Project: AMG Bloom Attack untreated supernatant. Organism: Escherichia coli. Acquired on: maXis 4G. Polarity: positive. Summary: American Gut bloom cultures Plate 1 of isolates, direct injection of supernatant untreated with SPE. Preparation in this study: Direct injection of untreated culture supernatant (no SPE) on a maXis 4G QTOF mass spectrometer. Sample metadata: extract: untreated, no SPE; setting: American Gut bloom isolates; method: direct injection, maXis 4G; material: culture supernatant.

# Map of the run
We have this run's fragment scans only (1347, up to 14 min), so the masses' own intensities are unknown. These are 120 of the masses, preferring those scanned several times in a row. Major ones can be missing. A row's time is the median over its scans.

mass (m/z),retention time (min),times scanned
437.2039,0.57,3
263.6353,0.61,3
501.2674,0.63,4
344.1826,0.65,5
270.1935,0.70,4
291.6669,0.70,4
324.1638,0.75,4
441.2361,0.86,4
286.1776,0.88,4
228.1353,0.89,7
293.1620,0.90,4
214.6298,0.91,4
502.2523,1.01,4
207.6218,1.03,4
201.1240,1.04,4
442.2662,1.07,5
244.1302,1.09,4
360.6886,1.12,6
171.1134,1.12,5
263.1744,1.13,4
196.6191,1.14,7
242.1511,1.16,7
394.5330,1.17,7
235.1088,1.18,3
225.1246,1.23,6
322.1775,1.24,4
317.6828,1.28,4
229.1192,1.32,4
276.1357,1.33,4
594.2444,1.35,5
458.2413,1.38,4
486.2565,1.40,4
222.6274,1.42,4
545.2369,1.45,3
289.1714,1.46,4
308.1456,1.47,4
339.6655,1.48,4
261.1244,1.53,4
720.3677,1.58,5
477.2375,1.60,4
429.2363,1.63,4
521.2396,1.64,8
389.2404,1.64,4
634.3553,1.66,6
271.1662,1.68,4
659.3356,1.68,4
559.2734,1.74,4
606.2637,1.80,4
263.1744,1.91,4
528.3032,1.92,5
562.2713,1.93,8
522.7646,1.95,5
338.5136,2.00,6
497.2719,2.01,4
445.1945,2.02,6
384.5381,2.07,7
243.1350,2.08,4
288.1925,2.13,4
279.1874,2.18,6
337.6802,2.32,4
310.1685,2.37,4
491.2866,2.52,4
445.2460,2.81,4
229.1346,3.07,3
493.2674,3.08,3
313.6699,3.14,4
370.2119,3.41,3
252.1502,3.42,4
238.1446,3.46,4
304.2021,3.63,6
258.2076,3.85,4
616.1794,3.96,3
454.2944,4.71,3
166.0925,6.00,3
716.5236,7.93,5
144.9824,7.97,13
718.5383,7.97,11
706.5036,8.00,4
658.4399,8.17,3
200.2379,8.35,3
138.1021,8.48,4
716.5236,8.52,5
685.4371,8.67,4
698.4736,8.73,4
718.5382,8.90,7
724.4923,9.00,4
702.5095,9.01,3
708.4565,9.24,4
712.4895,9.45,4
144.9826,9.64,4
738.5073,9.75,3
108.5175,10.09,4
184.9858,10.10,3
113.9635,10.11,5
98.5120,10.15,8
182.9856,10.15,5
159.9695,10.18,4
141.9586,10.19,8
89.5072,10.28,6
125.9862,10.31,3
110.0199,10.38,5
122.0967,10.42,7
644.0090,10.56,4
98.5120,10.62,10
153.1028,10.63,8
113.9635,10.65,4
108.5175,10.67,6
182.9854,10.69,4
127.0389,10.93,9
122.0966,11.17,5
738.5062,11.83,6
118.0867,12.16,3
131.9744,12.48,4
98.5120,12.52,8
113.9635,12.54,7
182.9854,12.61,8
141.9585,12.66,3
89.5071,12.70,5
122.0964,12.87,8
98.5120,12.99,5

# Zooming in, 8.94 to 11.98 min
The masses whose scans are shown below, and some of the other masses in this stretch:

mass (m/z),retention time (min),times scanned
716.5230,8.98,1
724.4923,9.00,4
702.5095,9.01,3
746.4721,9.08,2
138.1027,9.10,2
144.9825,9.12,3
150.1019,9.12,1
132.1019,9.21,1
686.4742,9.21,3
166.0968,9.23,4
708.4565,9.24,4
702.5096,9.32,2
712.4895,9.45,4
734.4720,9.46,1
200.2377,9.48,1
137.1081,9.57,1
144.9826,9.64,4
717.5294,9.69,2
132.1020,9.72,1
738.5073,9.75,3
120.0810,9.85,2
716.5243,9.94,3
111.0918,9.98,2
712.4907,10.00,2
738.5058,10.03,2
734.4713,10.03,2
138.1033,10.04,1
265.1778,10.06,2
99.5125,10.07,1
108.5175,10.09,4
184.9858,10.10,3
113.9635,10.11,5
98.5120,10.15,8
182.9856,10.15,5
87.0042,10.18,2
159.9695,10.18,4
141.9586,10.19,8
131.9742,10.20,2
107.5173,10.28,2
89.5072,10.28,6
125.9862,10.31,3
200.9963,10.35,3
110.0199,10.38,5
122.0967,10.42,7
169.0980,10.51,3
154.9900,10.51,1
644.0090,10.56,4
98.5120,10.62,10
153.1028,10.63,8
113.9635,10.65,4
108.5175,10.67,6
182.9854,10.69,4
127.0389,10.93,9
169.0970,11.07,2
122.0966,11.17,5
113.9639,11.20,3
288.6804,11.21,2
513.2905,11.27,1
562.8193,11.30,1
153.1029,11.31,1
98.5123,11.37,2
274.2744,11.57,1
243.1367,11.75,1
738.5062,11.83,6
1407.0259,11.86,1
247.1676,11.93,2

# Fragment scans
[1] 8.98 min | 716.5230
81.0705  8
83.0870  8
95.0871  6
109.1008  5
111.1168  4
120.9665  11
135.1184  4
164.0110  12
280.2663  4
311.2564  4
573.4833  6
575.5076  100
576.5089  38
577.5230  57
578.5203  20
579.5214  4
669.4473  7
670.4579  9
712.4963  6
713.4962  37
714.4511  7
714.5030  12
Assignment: Lipid: PE 34:2 (C39H74NO8P, [M+H]+). Only the total of carbons and double bonds is known.
Peaks:
577.5230 = C37H69O4+ (C2H6NO4P lost)
575.5076 = C37H67O4+ (C2H8NO4P lost)
164.0110 = C4H7NO4P+
109.1008 = C8H13+
81.0705 = C6H9+

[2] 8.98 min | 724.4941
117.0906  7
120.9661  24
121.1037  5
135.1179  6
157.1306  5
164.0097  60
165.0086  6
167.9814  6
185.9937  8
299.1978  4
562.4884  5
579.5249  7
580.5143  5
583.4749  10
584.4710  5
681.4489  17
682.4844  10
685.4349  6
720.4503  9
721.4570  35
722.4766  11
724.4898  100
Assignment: Ion formula probably C38H72NNaO8P+.
Peaks:
724.4898 = precursor
682.4844 = C38H69NO7P+
681.4489 = C36H67NaO8P+ (C2H5N lost)
584.4710 = C37H62NO4+
185.9937 = C4H6NNaO4P+
167.9814 = C4H4NNaO3P+
135.1179 = C10H15+
117.0906 = C6H13O2+

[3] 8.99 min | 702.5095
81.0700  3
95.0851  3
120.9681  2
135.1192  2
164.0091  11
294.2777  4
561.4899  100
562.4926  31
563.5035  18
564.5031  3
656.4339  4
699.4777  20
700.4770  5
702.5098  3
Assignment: PE 33:2, C38H72NO8P, [M+H]+; phosphatidylethanolamine by its class-specific fragments.
Peaks:
702.5098 = precursor
563.5035 = C36H67O4+ (C2H6NO4P lost)
561.4899 = C36H65O4+ (C2H8NO4P lost)
294.2777 = C19H36NO+

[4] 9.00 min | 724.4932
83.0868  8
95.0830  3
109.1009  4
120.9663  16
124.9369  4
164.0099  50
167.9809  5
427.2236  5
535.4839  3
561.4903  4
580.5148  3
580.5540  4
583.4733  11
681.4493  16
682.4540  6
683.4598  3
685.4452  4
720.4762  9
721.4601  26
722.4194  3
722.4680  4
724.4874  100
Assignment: Comes out with scan 3, and together they fit one molecule, C38H72NO8P, as [M+H]+ there and [M+Na]+ here. The ion is then C38H72NNaO8P+.
Peaks:
724.4874 = precursor
681.4493 = C36H67NaO8P+ (C2H5N lost)
561.4903 = C36H65O4+ (C2H7NNaO4P lost)
109.1009 = C8H13+

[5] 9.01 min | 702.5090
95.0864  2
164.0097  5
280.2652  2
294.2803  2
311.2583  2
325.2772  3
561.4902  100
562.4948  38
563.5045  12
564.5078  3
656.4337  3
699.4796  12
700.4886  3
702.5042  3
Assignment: Lipid: PE 33:2 (C38H72NO8P, [M+H]+). Only the total of carbons and double bonds is known.
Peaks:
702.5042 = precursor
563.5045 = C36H67O4+ (C2H6NO4P lost)
561.4902 = C36H65O4+ (C2H8NO4P lost)

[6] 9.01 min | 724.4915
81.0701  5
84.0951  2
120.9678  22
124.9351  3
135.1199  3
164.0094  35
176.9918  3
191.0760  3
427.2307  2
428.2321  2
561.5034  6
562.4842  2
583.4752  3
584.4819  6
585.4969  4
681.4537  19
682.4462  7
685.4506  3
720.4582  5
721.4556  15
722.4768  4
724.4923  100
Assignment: Comes out with scan 3, and together they fit one molecule, C38H72NO8P, as [M+H]+ there and [M+Na]+ here. So this ion is probably C38H72NNaO8P+.
Peaks:
724.4923 = precursor
682.4462 = C35H66NNaO8P+ (C3H6 lost)
176.9918 = C3H7NaO5P+
164.0094 = C2H8NNaO4P+
120.9678 = C2H2O4P+
81.0701 = C6H9+

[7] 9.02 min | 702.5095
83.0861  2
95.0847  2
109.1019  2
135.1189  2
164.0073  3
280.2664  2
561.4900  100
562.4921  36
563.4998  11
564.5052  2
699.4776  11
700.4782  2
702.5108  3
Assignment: PE 33:2, C38H72NO8P, [M+H]+; phosphatidylethanolamine by its class-specific fragments. Only the total of carbons and double bonds is known.
Peaks:
702.5108 = precursor
561.4900 = C36H65O4+ (C2H8NO4P lost)

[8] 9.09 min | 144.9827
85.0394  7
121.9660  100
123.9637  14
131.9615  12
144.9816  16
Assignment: Reads as inorganic or metal-containing ion.

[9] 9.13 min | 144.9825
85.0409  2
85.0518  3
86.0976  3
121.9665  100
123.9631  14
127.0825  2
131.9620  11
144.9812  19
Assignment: Reads as inorganic or metal-containing ion.

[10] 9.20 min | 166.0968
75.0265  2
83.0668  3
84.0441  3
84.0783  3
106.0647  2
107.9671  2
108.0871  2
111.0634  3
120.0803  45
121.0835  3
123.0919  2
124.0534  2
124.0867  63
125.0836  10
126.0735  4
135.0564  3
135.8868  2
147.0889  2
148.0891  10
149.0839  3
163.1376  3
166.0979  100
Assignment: Ion C8H12N3O+, likely [M+H]+ of C8H11N3O; structure open. A better scan would help confirm this.
Peaks:
166.0979 = precursor
135.0564 = C7H7N2O+ (CH5N lost)
124.0867 = C6H10N3+ (C2H2O lost)
84.0441 = C4H6NO+ (C4H6N2 lost)

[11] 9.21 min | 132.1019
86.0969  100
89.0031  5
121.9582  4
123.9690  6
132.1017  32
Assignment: Ion C6H14NO2+, likely [M+H]+ of C6H13NO2; structure open. Class: Carboxylic acids and derivatives.
Peaks:
132.1017 = precursor
86.0969 = C5H12N+ (CH2O2 lost)

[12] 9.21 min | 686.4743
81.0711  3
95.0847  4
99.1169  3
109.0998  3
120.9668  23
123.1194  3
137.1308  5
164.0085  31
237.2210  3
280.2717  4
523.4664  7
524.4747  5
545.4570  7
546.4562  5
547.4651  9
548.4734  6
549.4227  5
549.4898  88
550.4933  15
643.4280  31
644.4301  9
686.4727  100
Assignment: Ion C35H70NNaO8P+, likely [M+Na]+ of C35H70NO8P; structure open.
Peaks:
686.4727 = precursor
643.4280 = C33H65NaO8P+ (C2H5N lost)
164.0085 = C2H8NNaO4P+
95.0847 = C7H11+

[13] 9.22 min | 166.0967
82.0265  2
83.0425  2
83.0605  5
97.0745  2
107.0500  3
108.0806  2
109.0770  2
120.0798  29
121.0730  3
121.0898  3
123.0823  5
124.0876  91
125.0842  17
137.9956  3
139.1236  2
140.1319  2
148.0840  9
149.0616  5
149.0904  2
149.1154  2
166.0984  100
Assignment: Ion C8H12N3O+, likely [M+H]+ of C8H11N3O; structure open.
Peaks:
166.0984 = precursor
124.0876 = C6H10N3+ (C2H2O lost)
83.0605 = C4H7N2+ (C4H5NO lost)

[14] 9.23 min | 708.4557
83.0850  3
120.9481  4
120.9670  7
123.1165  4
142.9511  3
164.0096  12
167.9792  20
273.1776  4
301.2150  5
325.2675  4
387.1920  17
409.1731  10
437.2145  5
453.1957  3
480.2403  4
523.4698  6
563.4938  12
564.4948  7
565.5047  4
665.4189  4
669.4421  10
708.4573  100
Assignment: Comes out with scan 12, and the two masses fit one molecule, C35H70NO8P, as [M+Na]+ there and [M+2Na-H]+ here. Without that clue: By mass alone: 123.1165 C9H15+, 83.0850 C6H11+. Formula: undetermined. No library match.

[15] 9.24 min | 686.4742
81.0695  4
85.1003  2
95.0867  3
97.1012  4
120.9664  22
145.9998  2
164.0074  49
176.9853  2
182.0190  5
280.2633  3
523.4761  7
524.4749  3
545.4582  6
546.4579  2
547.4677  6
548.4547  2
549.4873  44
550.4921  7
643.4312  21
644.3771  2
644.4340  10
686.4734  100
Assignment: Ion C35H70NNaO8P+, likely [M+Na]+ of C35H70NO8P; structure open.
Peaks:
686.4734 = precursor
643.4312 = C33H65NaO8P+ (C2H5N lost)
549.4873 = C33H66NaO4+ (C2H4NO4P lost)
547.4677 = C33H64NaO4+ (C2H6NO4P lost)
280.2633 = C18H34NO+
182.0190 = C2H10NNaO5P+
164.0074 = C2H8NNaO4P+
145.9998 = C4H5NO3P+
97.1012 = C7H13+
85.1003 = C6H13+
81.0695 = C6H9+

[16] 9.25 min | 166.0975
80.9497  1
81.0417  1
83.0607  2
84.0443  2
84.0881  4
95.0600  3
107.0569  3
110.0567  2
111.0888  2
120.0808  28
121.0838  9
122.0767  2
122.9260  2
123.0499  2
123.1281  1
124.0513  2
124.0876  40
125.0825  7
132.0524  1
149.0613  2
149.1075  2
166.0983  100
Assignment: Ion C8H12N3O+, likely [M+H]+ of C8H11N3O; structure open. A better scan would help confirm this.
Peaks:
166.0983 = precursor
124.0876 = C6H10N3+ (C2H2O lost)
124.0513 = C5H6N3O+ (C3H6 lost)
95.0600 = C5H7N2+ (C3H5NO lost)
84.0443 = C4H6NO+ (C4H6N2 lost)
83.0607 = C4H7N2+ (C4H5NO lost)
Possible structures for C8H11N3O [M+H]+ (probability):
N-(2,5-dimethylpyrimidin-4-yl)acetamide, CC(=O)Nc1nc(C)ncc1C (in silico): 7%
N-(4,6-dimethylpyrimidin-2-yl)acetamide, CC(=O)Nc1nc(C)cc(C)n1: 3%
other: 90%

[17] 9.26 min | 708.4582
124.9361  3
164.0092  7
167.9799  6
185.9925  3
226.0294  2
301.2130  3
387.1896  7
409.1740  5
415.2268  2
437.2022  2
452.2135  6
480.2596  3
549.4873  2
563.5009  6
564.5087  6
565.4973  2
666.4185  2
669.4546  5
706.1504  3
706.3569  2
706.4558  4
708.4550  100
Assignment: Elutes with scan 12, and together they fit one molecule, C35H70NO8P, as [M+Na]+ there and [M+2Na-H]+ here. Going by this scan only: A weak lead: PE 32:3, C37H68NO8P, [M+Na]+.
Peaks:
708.4550 = precursor
415.2268 = C21H36O6P+
409.1740 = C19H31NaO6P+
301.2130 = C18H30NaO2+
185.9925 = C4H6NNaO4P+
164.0092 = C2H8NNaO4P+

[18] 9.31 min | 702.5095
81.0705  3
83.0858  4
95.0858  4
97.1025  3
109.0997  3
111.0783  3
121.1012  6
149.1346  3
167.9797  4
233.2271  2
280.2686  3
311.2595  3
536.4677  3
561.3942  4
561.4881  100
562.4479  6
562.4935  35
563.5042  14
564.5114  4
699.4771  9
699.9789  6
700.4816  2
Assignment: Fragments are those of a phosphatidylethanolamine. Mass fits PE 33:2, C38H72NO8P, as [M+H]+. Sum composition; the individual chains are not resolved.
Peaks:
563.5042 = C36H67O4+ (C2H6NO4P lost)
562.4479 = C34H60NO5+
561.4881 = C36H65O4+ (C2H8NO4P lost)
121.1012 = C9H13+

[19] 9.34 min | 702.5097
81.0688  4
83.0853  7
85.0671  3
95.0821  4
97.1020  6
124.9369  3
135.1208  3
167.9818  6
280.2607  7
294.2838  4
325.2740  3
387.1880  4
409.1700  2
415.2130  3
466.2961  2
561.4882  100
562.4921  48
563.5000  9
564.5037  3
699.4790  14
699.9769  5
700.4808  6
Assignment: [M+H]+ of PE 33:2, C38H72NO8P (rule-based lipid annotation). Only the total of carbons and double bonds is known.
Peaks:
561.4882 = C36H65O4+ (C2H8NO4P lost)
97.1020 = C7H13+
83.0853 = C6H11+

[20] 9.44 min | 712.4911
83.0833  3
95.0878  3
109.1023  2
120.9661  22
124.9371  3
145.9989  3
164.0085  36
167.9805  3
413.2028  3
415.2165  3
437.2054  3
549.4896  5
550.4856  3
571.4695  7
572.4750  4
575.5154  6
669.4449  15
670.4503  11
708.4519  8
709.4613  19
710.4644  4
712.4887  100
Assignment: Ion C37H72NNaO8P+, likely [M+Na]+ of C37H72NO8P; structure open.
Peaks:
712.4887 = precursor
669.4449 = C35H67NaO8P+ (C2H5N lost)
575.5154 = C34H72O4P+ (C3NNaO4 lost)
571.4695 = C35H64NaO4+ (C2H8NO4P lost)
549.4896 = C35H65O4+ (C2H7NNaO4P lost)
164.0085 = C2H8NNaO4P+
145.9989 = C2H6NNaO3P+

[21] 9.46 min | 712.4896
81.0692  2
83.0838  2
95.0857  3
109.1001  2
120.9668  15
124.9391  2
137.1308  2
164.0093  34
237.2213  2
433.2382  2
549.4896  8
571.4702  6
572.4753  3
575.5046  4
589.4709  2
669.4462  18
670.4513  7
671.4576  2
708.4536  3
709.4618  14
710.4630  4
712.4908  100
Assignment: Ion C37H72NNaO8P+, likely [M+Na]+ of C37H72NO8P; structure open. Class: Glycerophospholipids.
Peaks:
712.4908 = precursor
669.4462 = C35H67NaO8P+ (C2H5N lost)
572.4753 = C31H68NNaO4P+ (C6H4O4 lost)
571.4702 = C35H64NaO4+ (C2H8NO4P lost)
549.4896 = C35H65O4+ (C2H7NNaO4P lost)
433.2382 = C21H38O7P+
237.2213 = C16H29O+
164.0093 = C2H8NNaO4P+
95.0857 = C7H11+
81.0692 = C6H9+

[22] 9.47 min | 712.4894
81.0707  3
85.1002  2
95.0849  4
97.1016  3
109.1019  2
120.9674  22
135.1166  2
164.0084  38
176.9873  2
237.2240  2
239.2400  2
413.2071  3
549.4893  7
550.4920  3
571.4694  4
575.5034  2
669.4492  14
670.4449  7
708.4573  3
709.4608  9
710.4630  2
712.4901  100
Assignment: Ion C37H72NNaO8P+, likely [M+Na]+ of C37H72NO8P; structure open.
Peaks:
712.4901 = precursor
670.4449 = C34H66NNaO8P+ (C3H6 lost)
669.4492 = C35H67NaO8P+ (C2H5N lost)
575.5034 = C35H68NaO4+ (C2H4NO4P lost)
571.4694 = C35H64NaO4+ (C2H8NO4P lost)
413.2071 = C19H35NaO6P+
164.0084 = C2H8NNaO4P+
135.1166 = C10H15+
109.1019 = C8H13+
97.1016 = C7H13+
95.0849 = C7H11+
85.1002 = C6H13+
81.0707 = C6H9+

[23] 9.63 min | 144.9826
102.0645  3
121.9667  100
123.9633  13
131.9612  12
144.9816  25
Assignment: Reads as inorganic or metal-containing ion.

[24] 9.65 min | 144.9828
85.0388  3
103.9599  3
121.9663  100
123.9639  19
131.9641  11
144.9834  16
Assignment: Reads as inorganic or metal-containing ion.

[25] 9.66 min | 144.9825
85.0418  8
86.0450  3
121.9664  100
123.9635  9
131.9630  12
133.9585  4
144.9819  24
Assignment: Reads as inorganic or metal-containing ion.

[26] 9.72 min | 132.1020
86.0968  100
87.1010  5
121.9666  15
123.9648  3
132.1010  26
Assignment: Ion C6H14NO2+, likely [M+H]+ of C6H13NO2; structure open.
Peaks:
132.1010 = precursor
86.0968 = C5H12N+ (CH2O2 lost)
Possible structures for C6H13NO2 [M+H]+ (probability):
Leucine, CC(C)CC(N)C(=O)O: 29%
Isoleucine, CCC(C)C(N)C(=O)O: 13%
other: 58%

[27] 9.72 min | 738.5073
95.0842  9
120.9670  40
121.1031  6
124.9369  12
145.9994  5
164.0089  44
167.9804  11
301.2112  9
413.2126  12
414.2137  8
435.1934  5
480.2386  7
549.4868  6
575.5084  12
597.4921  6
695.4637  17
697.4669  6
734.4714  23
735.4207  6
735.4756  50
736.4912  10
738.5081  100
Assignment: Ion formula probably C39H74NNaO8P+. The call may need more than this one scan.

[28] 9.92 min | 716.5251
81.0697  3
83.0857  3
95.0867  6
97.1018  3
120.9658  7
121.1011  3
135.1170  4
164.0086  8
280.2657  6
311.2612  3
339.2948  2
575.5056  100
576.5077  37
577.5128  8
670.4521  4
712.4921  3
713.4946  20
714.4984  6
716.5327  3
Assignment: Fragments are those of a phosphatidylethanolamine. Mass fits PE 34:2, C39H74NO8P, as [M+H]+.
Peaks:
575.5056 = C37H67O4+ (C2H8NO4P lost)
135.1170 = C10H15+

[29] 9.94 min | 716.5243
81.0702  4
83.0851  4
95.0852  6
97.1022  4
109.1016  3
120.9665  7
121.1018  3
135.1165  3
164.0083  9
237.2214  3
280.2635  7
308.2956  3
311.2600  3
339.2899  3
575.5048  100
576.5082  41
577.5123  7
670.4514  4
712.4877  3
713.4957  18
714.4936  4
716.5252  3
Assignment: PE 34:2, C39H74NO8P, [M+H]+; phosphatidylethanolamine by its class-specific fragments.
Peaks:
716.5252 = precursor
575.5048 = C37H67O4+ (C2H8NO4P lost)
280.2635 = C18H34NO+
95.0852 = C7H11+

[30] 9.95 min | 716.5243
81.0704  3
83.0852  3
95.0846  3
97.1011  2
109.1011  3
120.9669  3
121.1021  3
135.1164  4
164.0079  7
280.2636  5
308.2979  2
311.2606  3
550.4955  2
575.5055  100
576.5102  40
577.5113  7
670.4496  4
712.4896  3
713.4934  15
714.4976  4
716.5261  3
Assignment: phosphatidylethanolamine; PE 34:2; C39H74NO8P; [M+H]+.
Peaks:
716.5261 = precursor
575.5055 = C37H67O4+ (C2H8NO4P lost)
280.2636 = C18H34NO+

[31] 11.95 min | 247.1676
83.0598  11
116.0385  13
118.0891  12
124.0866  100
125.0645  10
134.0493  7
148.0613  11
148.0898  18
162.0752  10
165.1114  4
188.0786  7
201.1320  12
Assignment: Composition C12H19N6+; not identified further.
Peaks:
148.0613 = C6H6N5+ (C6H13N lost)
124.0866 = C6H10N3+ (C6H9N3 lost)
83.0598 = C4H7N2+ (C8H12N4 lost)

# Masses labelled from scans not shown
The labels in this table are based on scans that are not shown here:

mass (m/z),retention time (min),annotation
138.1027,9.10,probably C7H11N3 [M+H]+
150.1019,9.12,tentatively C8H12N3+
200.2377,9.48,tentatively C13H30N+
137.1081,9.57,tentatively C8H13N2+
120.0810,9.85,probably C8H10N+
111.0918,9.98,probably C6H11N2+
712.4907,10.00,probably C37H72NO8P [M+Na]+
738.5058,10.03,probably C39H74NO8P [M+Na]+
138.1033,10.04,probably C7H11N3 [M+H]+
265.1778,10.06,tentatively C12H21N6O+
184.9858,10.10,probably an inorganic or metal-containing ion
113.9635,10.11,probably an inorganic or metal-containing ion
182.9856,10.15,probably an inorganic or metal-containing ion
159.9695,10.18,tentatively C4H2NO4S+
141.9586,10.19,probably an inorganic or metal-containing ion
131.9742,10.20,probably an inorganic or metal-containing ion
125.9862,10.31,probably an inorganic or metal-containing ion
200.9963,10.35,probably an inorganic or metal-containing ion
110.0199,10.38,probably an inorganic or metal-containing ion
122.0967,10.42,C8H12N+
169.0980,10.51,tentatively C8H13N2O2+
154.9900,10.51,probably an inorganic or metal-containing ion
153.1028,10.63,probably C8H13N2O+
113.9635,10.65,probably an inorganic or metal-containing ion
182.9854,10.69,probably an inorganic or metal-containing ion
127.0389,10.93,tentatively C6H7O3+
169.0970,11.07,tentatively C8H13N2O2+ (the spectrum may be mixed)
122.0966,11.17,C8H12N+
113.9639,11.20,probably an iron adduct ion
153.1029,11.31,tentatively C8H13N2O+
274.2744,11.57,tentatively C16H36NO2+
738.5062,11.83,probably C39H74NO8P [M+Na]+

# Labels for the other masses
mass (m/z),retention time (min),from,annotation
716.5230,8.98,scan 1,"PE 34:2, C39H74NO8P [M+H]+"
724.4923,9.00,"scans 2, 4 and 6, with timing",probably [M+Na]+ of the molecule that gives 702.5095 (PE 33:2)
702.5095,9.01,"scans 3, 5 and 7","PE 33:2, C38H72NO8P [M+H]+"
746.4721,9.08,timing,probably [M+2Na-H]+ of the molecule that gives 702.5095 (PE 33:2)
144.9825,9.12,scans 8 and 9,probably an inorganic or metal-containing ion
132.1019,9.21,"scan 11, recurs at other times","probably C6H13NO2 [M+H]+ (perhaps background, or a peak's tail)"
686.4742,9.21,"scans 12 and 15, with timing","probably C35H70NO8P [M+Na]+, though it may just be [M+H]+ of the molecule that gives 708.4565 (tentatively PE 32:3)"
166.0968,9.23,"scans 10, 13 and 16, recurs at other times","probably C8H11N3O [M+H]+ (perhaps background, or a peak's tail)"
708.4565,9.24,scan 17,"tentatively PE 32:3, C37H68NO8P [M+Na]+"
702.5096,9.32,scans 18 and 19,"PE 33:2, C38H72NO8P [M+H]+"
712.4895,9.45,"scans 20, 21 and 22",probably C37H72NO8P [M+Na]+
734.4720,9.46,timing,probably [M+2Na-H]+ of the molecule that gives 712.4895 (C37H72NO8P)
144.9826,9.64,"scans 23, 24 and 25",probably an inorganic or metal-containing ion
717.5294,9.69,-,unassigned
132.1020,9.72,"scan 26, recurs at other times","probably C6H13NO2 [M+H]+ (perhaps background, or a peak's tail)"
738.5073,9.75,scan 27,tentatively C39H74NNaO8P+
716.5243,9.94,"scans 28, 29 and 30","PE 34:2, C39H74NO8P [M+H]+"
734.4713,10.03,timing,probably [M+2Na-H]+ of the molecule that gives 712.4907 (C37H72NO8P)
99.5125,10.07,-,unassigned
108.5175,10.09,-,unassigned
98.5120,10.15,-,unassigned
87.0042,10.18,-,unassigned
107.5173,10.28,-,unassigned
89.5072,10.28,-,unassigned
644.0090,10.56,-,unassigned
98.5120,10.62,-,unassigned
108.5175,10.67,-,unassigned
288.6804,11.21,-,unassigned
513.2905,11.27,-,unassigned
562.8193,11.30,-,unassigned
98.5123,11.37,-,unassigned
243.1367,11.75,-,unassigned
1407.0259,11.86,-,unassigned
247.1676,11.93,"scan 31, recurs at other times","C12H19N6+ (perhaps background, or a peak's tail)"

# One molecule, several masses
- At 9.01 min, 3 masses probably come from one molecule, PE 33:2 (C38H72NO8P): 702.5095 [M+H]+, 724.4923 [M+Na]+ and 746.4721 [M+2Na-H]+.
- At 9.45 min, 2 masses probably come from one molecule, C37H72NO8P: 712.4895 [M+Na]+ and 734.4720 [M+2Na-H]+.
- At 10.00 min, 2 masses probably come from one molecule, C37H72NO8P: 712.4907 [M+Na]+ and 734.4713 [M+2Na-H]+.